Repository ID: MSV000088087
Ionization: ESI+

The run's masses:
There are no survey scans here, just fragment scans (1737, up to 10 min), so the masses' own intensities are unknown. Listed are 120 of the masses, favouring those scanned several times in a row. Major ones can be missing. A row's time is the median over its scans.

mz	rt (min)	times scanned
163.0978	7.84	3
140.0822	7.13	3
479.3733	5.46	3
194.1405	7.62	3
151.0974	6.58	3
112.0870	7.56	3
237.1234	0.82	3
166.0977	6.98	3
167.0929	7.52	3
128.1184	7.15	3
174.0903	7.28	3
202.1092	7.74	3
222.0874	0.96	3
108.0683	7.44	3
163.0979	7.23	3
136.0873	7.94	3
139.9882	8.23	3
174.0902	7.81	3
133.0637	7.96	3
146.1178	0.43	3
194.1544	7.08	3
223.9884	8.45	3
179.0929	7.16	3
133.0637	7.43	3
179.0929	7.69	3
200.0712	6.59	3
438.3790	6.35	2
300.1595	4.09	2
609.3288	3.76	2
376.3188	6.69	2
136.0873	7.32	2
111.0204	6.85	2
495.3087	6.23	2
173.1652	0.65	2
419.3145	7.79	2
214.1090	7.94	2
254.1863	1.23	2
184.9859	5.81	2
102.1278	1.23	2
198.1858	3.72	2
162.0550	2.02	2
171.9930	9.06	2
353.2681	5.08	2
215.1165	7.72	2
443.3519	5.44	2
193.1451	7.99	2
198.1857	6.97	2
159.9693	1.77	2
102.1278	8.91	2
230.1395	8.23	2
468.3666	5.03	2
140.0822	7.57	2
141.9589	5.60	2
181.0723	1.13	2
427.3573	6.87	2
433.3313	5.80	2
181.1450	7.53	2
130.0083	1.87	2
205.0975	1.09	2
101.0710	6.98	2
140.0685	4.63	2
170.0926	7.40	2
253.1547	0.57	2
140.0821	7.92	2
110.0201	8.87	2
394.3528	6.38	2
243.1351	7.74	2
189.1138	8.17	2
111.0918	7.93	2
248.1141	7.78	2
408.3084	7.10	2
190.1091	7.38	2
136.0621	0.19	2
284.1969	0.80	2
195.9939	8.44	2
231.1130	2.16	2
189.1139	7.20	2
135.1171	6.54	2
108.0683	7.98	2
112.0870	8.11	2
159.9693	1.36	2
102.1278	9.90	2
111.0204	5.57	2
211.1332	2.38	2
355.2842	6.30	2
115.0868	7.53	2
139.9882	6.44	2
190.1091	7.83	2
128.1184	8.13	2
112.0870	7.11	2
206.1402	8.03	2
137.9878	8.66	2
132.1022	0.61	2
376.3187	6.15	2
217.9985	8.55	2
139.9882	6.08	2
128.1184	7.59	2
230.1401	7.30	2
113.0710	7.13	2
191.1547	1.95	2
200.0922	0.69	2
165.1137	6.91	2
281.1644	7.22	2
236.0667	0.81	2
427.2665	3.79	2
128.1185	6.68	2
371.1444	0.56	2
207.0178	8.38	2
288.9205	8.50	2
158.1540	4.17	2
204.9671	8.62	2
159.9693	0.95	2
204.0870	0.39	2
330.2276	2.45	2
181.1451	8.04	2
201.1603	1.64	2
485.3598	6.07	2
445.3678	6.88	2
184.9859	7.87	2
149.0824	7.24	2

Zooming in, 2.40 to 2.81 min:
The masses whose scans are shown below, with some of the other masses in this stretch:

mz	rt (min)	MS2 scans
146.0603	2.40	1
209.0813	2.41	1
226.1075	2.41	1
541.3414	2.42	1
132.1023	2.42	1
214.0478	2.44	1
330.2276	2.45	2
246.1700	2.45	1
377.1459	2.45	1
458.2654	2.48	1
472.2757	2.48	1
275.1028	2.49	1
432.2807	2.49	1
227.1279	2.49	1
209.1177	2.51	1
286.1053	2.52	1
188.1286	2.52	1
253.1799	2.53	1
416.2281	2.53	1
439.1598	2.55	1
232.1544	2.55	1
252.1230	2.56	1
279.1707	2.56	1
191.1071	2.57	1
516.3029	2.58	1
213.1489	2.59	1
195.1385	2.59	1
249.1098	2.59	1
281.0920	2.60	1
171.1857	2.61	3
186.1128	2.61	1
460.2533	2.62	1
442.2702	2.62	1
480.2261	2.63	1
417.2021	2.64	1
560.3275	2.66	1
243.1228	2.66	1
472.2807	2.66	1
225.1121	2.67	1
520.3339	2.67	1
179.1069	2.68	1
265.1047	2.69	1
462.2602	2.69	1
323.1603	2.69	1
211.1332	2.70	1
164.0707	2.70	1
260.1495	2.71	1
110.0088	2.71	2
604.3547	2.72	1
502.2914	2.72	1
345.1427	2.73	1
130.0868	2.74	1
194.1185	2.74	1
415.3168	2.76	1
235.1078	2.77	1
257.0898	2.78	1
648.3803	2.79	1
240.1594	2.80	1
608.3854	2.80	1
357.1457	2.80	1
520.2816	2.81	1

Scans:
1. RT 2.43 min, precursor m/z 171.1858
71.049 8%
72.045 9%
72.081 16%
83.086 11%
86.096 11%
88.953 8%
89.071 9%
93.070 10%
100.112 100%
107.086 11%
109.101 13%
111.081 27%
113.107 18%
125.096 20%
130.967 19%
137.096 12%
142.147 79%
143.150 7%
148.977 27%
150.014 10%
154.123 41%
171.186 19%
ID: C10H23N2+; most likely C10H22N2 as [M+H]+. No structure assigned.
Fragment ions: 171.186 C10H23N2+ precursor | 113.107 C6H13N2+ | 100.112 C6H14N+ | 93.070 C7H9+ | 86.096 C5H12N+ | 83.086 C6H11+ | 72.081 C4H10N+

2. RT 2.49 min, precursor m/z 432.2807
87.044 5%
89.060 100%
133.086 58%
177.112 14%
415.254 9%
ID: [M+NH4]+ of C18H38O10, probably Nonaethylene glycol, OCCOCCOCCOCCOCCOCCOCCOCCOCCO. Likely class: Organooxygen compounds.
Fragment ions: 415.254 C18H39O10+ | 177.112 C8H17O4+ from *CCOCCOCCOCCO | 133.086 C6H13O3+ from *CCOCCOCCO | 89.060 C4H9O2+ from *CCOCCO | 87.044 C4H7O2+
Chance of each structure for C18H38O10 [M+NH4]+: Nonaethylene glycol, OCCOCCOCCOCCOCCOCCOCCOCCOCCO: 88% | none of these: 12%

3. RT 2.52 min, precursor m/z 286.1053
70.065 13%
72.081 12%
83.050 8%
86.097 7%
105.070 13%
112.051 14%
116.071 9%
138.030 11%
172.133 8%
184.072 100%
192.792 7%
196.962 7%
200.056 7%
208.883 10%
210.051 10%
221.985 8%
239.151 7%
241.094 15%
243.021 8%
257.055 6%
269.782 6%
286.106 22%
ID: Low-mass fragments fit 172.133 C9H18NO2+, 138.030 C5H4N3O2+, 116.071 C5H10NO2+, 112.051 C4H6N3O+, 105.070 C8H9+, 86.097 C5H12N+, 83.050 C5H7O+, 72.081 C4H10N+, 70.065 C4H8N+. No formula scored well. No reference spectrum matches.

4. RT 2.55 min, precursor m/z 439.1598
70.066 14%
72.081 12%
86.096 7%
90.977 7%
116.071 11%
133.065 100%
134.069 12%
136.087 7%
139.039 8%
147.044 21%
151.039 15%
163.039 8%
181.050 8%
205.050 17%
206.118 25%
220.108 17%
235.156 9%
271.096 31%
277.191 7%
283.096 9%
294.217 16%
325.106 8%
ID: Low-mass fragments fit 139.039 C7H7O3+, 136.087 C7H10N3+, 116.071 C5H10NO2+, 86.096 C5H12N+, 72.081 C4H10N+, 70.066 C4H8N+. No formula scored well. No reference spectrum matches.

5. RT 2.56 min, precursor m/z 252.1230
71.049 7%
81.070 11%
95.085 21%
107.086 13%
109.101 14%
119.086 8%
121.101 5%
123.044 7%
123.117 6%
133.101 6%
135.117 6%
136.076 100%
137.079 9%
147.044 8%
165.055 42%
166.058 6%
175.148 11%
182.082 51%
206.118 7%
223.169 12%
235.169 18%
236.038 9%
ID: Tentatively Tyr-C4:0, CCCC(=O)NC(Cc1ccc(O)cc1)C(=O)O (C13H17NO4, [M+H]+).
Fragment ions: 206.118 C12H16NO2+ | 182.082 C9H12NO3+ | 165.055 C9H9O3+ | 147.044 C9H7O2+ | 136.076 C8H10NO+ | 135.117 C10H15+ | 133.101 C10H13+ | 123.117 C9H15+ | 123.044 C7H7O2+ | 121.101 C9H13+ | 119.086 C9H11+ | 109.101 C8H13+ | 107.086 C8H11+ | 95.085 C7H11+ | 81.070 C6H9+ | 71.049 C4H7O+
Chance of each structure for C13H17NO4 [M+H]+: Tyr-C4:0, CCCC(=O)NC(Cc1ccc(O)cc1)C(=O)O: 53% | CC(C)C(=O)NC(Cc1ccc(O)cc1)C(=O)O: 6% | none of these: 41%

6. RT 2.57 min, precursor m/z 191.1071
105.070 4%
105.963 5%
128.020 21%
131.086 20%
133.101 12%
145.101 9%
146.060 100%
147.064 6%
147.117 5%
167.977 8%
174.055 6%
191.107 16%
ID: Ion formula C12H15O2+; adduct and structure open. This scan alone may not settle the call. Some main peaks are unassigned, so the spectrum may be mixed.

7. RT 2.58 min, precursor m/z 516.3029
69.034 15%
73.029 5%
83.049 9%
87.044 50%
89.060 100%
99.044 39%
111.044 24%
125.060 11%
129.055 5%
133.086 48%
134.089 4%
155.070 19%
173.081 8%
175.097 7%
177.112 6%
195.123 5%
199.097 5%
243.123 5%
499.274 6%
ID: Tentative composition C22H46NO12+.
Fragment ions: 499.274 C22H43O12+ | 243.123 C12H19O5+ | 199.097 C10H15O4+ | 195.123 C8H19O5+ | 177.112 C8H17O4+ | 175.097 C8H15O4+ | 173.081 C8H13O4+ | 155.070 C8H11O3+ | 133.086 C6H13O3+ | 129.055 C6H9O3+ | 125.060 C7H9O2+ | 111.044 C6H7O2+ | 99.044 C5H7O2+ | 89.060 C4H9O2+ | 87.044 C4H7O2+ | 83.049 C5H7O+ | 73.029 C3H5O2+ | 69.034 C4H5O+
Chance of each structure for C22H42O12 [M+NH4]+: OCCOCCOCCOCCOC1COC2C(OCCOCCOCCOCCO)COC12: 28% | O=C(CCCCC(=O)OCCOCCOCCOCCO)OCCOCCOCCOCCO: 6% | OCCOCCOCCOCCOCCOC1COC2C(OCCOCCOCCO)COC12 (in silico): 3% | none of these: 63%

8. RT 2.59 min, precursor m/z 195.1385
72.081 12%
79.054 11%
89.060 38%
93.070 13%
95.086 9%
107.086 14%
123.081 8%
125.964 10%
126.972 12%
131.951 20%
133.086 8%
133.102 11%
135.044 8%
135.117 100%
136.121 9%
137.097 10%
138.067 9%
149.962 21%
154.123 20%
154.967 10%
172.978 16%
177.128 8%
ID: C12H19O2+; most likely C12H18O2 as [M+H]+. No structure assigned.
Fragment ions: 177.128 C12H17O+ | 137.097 C9H13O+ | 135.117 C10H15+ | 133.102 C10H13+ | 123.081 C8H11O+ | 107.086 C8H11+ | 95.086 C7H11+ | 93.070 C7H9+ | 79.054 C6H7+

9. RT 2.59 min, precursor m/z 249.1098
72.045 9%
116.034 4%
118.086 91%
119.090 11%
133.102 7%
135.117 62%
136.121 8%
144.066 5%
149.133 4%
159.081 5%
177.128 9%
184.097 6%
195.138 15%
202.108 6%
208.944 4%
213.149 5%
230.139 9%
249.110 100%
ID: Tentative composition C12H18NaO4+. This scan alone may not settle the call.

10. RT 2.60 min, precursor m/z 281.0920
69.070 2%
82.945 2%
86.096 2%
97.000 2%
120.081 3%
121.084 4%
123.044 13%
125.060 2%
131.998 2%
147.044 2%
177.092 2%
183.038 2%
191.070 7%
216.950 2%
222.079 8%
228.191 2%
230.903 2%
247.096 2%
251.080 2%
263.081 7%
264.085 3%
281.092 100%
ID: C16H13N2O3+; most likely C16H12N2O3 as [M+H]+. No structure assigned.

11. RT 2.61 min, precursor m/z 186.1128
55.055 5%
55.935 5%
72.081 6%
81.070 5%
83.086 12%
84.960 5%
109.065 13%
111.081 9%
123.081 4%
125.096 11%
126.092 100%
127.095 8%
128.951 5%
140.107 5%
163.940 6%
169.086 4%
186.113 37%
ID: C9H16NO3+; most likely C9H15NO3 as [M+H]+. No structure assigned. This scan alone may not settle the call.
Fragment ions: 186.113 C9H16NO3+ precursor | 169.086 C9H13O3+ | 140.107 C8H14NO+ | 126.092 C7H12NO+ | 125.096 C8H13O+ | 123.081 C8H11O+ | 111.081 C7H11O+ | 109.065 C7H9O+ | 83.086 C6H11+ | 81.070 C6H9+ | 72.081 C4H10N+ | 55.055 C4H7+

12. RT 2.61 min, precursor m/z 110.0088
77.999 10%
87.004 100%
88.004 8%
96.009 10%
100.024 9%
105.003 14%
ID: Likely magnesium adduct ion: MgC3H4NO2+.

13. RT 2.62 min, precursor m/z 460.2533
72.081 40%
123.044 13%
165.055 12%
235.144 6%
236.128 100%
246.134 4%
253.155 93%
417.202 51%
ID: Low-mass fragments fit 123.044 C7H7O2+, 72.081 C4H10N+. No formula scored well. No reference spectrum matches.

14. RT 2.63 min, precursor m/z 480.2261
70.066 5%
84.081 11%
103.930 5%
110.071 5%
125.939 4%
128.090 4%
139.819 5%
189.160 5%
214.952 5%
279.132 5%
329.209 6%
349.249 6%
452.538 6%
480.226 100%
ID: Ion formula C25H35KN3O4+; adduct and structure open. Another ion of the same compound would help confirm this.

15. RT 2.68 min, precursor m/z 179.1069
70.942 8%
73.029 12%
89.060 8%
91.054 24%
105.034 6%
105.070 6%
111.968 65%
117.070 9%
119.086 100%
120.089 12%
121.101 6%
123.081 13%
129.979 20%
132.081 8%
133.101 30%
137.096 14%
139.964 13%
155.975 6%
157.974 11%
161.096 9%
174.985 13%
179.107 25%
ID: C11H15O2+; most likely C11H14O2 as [M+H]+. No structure assigned.
Fragment ions: 179.107 C11H15O2+ precursor | 161.096 C11H13O+ | 137.096 C9H13O+ | 133.101 C10H13+ | 123.081 C8H11O+ | 121.101 C9H13+ | 119.086 C9H11+ | 117.070 C9H9+ | 105.070 C8H9+ | 105.034 C7H5O+ | 91.054 C7H7+ | 73.029 C3H5O2+

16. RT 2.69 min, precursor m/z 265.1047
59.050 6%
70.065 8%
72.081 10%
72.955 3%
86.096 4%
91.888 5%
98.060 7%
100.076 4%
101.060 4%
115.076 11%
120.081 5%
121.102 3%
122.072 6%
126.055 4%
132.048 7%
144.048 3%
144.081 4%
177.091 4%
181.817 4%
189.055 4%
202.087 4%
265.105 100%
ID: Low-mass fragments fit 144.081 C10H10N+, 126.055 C6H8NO2+, 122.072 C6H8N3+, 121.102 C9H13+, 120.081 C8H10N+, 115.076 C6H11O2+, 101.060 C5H9O2+, 100.076 C5H10NO+, 98.060 C5H8NO+, 86.096 C5H12N+, 72.081 C4H10N+, 70.065 C4H8N+, 59.050 C3H7O+. Often a marker: 120.081 (phenylalanine immonium), 86.096 (leucine or isoleucine immonium), 70.065 (proline immonium); isomers are possible. Tentative formulas, best first: C10H13N6O3+, score 0.28. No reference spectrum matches.

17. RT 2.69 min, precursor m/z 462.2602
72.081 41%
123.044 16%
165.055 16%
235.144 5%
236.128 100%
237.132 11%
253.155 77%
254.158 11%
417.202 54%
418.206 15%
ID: Tentative composition C24H36N3O6+.
Fragment ions: 417.202 C22H29N2O6+ | 253.155 C13H21N2O3+ | 236.128 C13H18NO3+ | 235.144 C13H19N2O2+ | 165.055 C9H9O3+ | 123.044 C7H7O2+ | 72.081 C4H10N+

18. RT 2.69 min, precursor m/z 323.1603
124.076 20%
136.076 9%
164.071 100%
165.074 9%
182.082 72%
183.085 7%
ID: Tentative composition C16H23N2O5+.
Fragment ions: 182.082 C9H12NO3+ | 164.071 C9H10NO2+ | 136.076 C8H10NO+ | 124.076 C7H10NO+

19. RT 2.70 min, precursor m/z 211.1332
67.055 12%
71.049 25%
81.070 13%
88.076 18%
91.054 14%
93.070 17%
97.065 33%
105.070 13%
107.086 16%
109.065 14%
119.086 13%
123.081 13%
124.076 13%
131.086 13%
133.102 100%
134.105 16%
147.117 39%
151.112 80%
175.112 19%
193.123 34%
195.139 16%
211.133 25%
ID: Mass differences fit H2O to 193.123, 2 H2O to 175.112, C2H4O2 to 151.112, CH2O2 + H2O to 147.117. Low-mass fragments fit 151.112 C10H15O+, 147.117 C11H15+, 133.102 C10H13+, 123.081 C8H11O+, 119.086 C9H11+, 109.065 C7H9O+, 107.086 C8H11+, 105.070 C8H9+, 97.065 C6H9O+, 93.070 C7H9+, 91.054 C7H7+, 88.076 C4H10NO+, 81.070 C6H9+, 71.049 C4H7O+, 67.055 C5H7+. No formula scored well. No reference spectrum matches.

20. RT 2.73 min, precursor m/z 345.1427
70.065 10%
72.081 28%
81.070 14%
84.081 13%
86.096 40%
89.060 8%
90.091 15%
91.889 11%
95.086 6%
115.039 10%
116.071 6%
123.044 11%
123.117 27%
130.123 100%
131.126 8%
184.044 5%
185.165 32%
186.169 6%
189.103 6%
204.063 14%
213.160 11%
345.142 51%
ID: Tentative composition C16H22N2NaO5+. Another ion of the same compound would help confirm this.
Fragment ions: 345.142 C16H22N2NaO5+ precursor | 204.063 C9H11NNaO3+ | 189.103 C11H13N2O+ | 130.123 C7H16NO+ | 123.117 C9H15+ | 123.044 C7H7O2+ | 116.071 C5H10NO2+ | 115.039 C5H7O3+ | 95.086 C7H11+ | 90.091 C4H12NO+ | 89.060 C4H9O2+ | 86.096 C5H12N+ | 84.081 C5H10N+ | 81.070 C6H9+ | 72.081 C4H10N+ | 70.065 C4H8N+

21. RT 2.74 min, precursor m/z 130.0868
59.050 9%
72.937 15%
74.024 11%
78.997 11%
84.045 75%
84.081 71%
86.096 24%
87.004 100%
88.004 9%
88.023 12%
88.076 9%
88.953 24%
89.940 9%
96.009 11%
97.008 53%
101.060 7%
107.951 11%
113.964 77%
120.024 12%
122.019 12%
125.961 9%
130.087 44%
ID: C6H12NO2+; most likely C6H11NO2 as [M+H]+. No structure assigned. Some main peaks are unassigned, so the spectrum may be mixed.

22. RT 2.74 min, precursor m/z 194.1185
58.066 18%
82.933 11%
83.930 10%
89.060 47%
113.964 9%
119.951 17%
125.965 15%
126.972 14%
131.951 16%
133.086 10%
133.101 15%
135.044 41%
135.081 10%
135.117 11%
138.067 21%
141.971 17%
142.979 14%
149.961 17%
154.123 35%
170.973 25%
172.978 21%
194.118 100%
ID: Mass differences fit C3H9N to 135.044. Low-mass fragments fit 154.123 C9H16NO+, 138.067 C6H8N3O+, 135.117 C10H15+, 135.081 C9H11O+, 133.101 C10H13+, 89.060 C4H9O2+, 58.066 C3H8N+. Often a marker: 89.060 (polyethylene glycol unit); isomers are possible. No formula scored well. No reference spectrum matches.

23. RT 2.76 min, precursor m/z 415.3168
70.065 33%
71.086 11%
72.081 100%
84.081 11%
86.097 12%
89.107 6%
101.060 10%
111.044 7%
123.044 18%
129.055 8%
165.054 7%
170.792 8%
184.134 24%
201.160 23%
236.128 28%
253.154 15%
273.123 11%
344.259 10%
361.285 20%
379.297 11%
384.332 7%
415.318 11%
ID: Mass differences fit 2 H2O to 379.297, 3 H2O to 361.285. Low-mass fragments fit 129.055 C6H9O3+, 123.044 C7H7O2+, 111.044 C6H7O2+, 101.060 C5H9O2+, 89.107 C4H13N2+, 86.097 C5H12N+, 84.081 C5H10N+, 72.081 C4H10N+, 71.086 C5H11+, 70.065 C4H8N+. Often a marker: 70.065 (proline immonium); isomers are possible. Tentative formulas, best first: C22H43N2O5+, score 0.49. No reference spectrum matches.

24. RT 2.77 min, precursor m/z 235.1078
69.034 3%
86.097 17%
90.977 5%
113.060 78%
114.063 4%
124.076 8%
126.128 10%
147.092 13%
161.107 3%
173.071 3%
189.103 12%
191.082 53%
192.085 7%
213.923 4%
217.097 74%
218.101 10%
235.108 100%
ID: Tentatively 4-(2-hydroxyethyl)-6,7-dimethyl-1H-quinoxaline-2,3-dione, Cc1cc2[nH]c(=O)c(=O)n(CCO)c2cc1C (C12H14N2O3, [M+H]+).
Fragment ions: 235.108 C12H15N2O3+ precursor | 217.097 C12H13N2O2+ | 191.082 C10H11N2O2+ | 189.103 C11H13N2O+ | 173.071 C10H9N2O+ | 161.107 C10H13N2+ | 147.092 C9H11N2+ | 124.076 C7H10NO+ | 113.060 C6H9O2+ | 69.034 C4H5O+
Chance of each structure for C12H14N2O3 [M+H]+: 4-(2-hydroxyethyl)-6,7-dimethyl-1H-quinoxaline-2,3-dione, Cc1cc2[nH]c(=O)c(=O)n(CCO)c2cc1C: 50% | none of these: 50%

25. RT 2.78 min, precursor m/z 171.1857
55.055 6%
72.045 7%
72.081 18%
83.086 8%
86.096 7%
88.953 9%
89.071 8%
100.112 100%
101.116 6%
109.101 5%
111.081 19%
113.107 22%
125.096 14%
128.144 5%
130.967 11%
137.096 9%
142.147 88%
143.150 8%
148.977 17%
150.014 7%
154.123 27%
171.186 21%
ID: C10H23N2+; most likely C10H22N2 as [M+H]+. No structure assigned.
Fragment ions: 171.186 C10H23N2+ precursor | 128.144 C8H18N+ | 113.107 C6H13N2+ | 100.112 C6H14N+ | 86.096 C5H12N+ | 83.086 C6H11+ | 72.081 C4H10N+ | 55.055 C4H7+

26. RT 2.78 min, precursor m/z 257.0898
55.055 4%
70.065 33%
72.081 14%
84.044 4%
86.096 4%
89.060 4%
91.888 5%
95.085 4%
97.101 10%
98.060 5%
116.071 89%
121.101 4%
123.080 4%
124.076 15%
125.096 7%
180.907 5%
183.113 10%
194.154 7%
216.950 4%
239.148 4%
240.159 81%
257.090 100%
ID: Elutes with scan 24, and together they fit one molecule, C12H14N2O3, as [M+H]+ there and [M+Na]+ here. Tentatively 4-(2-hydroxyethyl)-6,7-dimethyl-1H-quinoxaline-2,3-dione, Cc1cc2[nH]c(=O)c(=O)n(CCO)c2cc1C (C12H14N2O3, [M+Na]+). Another ion of the same compound would help confirm this.
Fragment ions: 257.090 C12H14N2NaO3+ precursor | 125.096 C8H13O+ | 124.076 C7H10NO+ | 123.080 C8H11O+ | 121.101 C9H13+ | 116.071 C5H10NO2+ | 98.060 C5H8NO+ | 95.085 C7H11+ | 84.044 C4H6NO+ | 72.081 C4H10N+ | 70.065 C4H8N+ | 55.055 C4H7+

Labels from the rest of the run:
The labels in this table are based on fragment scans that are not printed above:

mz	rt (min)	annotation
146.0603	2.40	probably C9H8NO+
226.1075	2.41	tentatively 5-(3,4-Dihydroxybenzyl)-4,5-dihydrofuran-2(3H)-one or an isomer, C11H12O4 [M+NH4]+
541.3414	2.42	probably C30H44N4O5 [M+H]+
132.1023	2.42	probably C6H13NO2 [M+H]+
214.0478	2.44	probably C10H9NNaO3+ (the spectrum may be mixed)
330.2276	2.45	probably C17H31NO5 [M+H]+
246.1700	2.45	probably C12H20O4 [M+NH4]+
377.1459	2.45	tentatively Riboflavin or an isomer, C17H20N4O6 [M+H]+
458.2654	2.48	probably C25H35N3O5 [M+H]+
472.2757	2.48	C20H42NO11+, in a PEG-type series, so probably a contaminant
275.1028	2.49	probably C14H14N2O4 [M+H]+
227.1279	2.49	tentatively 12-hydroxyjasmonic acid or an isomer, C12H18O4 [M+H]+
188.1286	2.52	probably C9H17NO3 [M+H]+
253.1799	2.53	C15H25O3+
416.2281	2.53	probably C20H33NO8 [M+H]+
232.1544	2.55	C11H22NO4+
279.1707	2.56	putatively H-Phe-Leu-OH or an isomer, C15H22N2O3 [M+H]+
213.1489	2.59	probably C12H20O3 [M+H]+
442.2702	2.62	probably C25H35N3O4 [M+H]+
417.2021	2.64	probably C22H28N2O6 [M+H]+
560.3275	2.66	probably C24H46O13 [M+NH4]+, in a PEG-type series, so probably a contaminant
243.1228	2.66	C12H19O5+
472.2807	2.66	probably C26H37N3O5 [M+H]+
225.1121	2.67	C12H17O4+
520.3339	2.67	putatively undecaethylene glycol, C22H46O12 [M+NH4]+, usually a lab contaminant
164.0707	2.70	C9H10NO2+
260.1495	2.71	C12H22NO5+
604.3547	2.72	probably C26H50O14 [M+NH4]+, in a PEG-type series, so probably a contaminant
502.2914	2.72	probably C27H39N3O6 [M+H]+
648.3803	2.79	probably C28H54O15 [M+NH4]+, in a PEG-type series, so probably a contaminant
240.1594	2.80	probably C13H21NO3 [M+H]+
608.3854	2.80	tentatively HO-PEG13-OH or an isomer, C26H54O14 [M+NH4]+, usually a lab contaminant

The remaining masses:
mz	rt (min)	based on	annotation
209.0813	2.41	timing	probably [M+H]+ of the molecule that gives 226.1075 (C11H12O4)
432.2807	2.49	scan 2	likely Nonaethylene glycol, C18H38O10 [M+NH4]+, usually a lab contaminant
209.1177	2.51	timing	probably [M+H-H2O]+ of the molecule that gives 227.1279 (tentatively 12-hydroxyjasmonic acid or an isomer)
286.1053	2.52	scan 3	unknown
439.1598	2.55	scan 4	unknown
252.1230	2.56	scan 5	tentatively Tyr-C4:0, C13H17NO4 [M+H]+
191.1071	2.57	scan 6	probably C12H15O2+ (the spectrum may be mixed)
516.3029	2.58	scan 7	tentatively C22H46NO12+, in a PEG-type series, so probably a contaminant
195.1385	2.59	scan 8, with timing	probably [M+H-H2O]+ of the molecule that gives 213.1489 (C12H20O3)
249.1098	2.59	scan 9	tentatively C12H18NaO4+
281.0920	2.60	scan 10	probably C16H12N2O3 [M+H]+
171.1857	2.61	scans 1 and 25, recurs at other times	probably C10H22N2 [M+H]+ (perhaps background, or a peak's tail)
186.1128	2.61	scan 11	probably C9H15NO3 [M+H]+
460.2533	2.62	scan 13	unknown
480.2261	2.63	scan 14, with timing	probably [M+K]+ of the molecule that gives 442.2702 (C25H35N3O4)
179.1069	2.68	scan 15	probably C11H14O2 [M+H]+
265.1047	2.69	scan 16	unknown
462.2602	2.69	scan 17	tentatively C24H36N3O6+
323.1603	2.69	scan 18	tentatively C16H23N2O5+
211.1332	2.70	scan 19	unknown
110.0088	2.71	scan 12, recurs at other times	probably a magnesium adduct ion (perhaps background, or a peak's tail)
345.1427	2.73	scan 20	tentatively C16H22N2NaO5+
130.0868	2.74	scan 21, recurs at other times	probably C6H11NO2 [M+H]+ (the spectrum may be mixed) (perhaps background, or a peak's tail)
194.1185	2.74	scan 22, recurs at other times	unknown (perhaps background, or a peak's tail)
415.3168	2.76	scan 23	unknown
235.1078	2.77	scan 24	tentatively 4-(2-hydroxyethyl)-6,7-dimethyl-1H-quinoxaline-2,3-dione, C12H14N2O3 [M+H]+
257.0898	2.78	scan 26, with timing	probably [M+Na]+ of the molecule that gives 235.1078 (C12H14N2O3)
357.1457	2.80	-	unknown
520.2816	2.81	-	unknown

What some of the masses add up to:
- At 2.41 min, 2 masses probably come from one molecule, tentatively 5-(3,4-Dihydroxybenzyl)-4,5-dihydrofuran-2(3H)-one or an isomer (C11H12O4): 226.1075 [M+NH4]+ and 209.0813 [M+H]+.
- At 2.49 min, 2 masses probably come from one molecule, tentatively 12-hydroxyjasmonic acid or an isomer (C12H18O4): 227.1279 [M+H]+ and 209.1177 [M+H-H2O]+.
- At 2.59 min, 2 masses probably come from one molecule, C12H20O3: 213.1489 [M+H]+ and 195.1385 [M+H-H2O]+.
- At 2.62 min, 2 masses probably come from one molecule, C25H35N3O4: 442.2702 [M+H]+ and 480.2261 [M+K]+.
- At 2.77 min, 2 masses probably come from one molecule, tentatively 4-(2-hydroxyethyl)-6,7-dimethyl-1H-quinoxaline-2,3-dione (C12H14N2O3): 235.1078 [M+H]+ and 257.0898 [M+Na]+.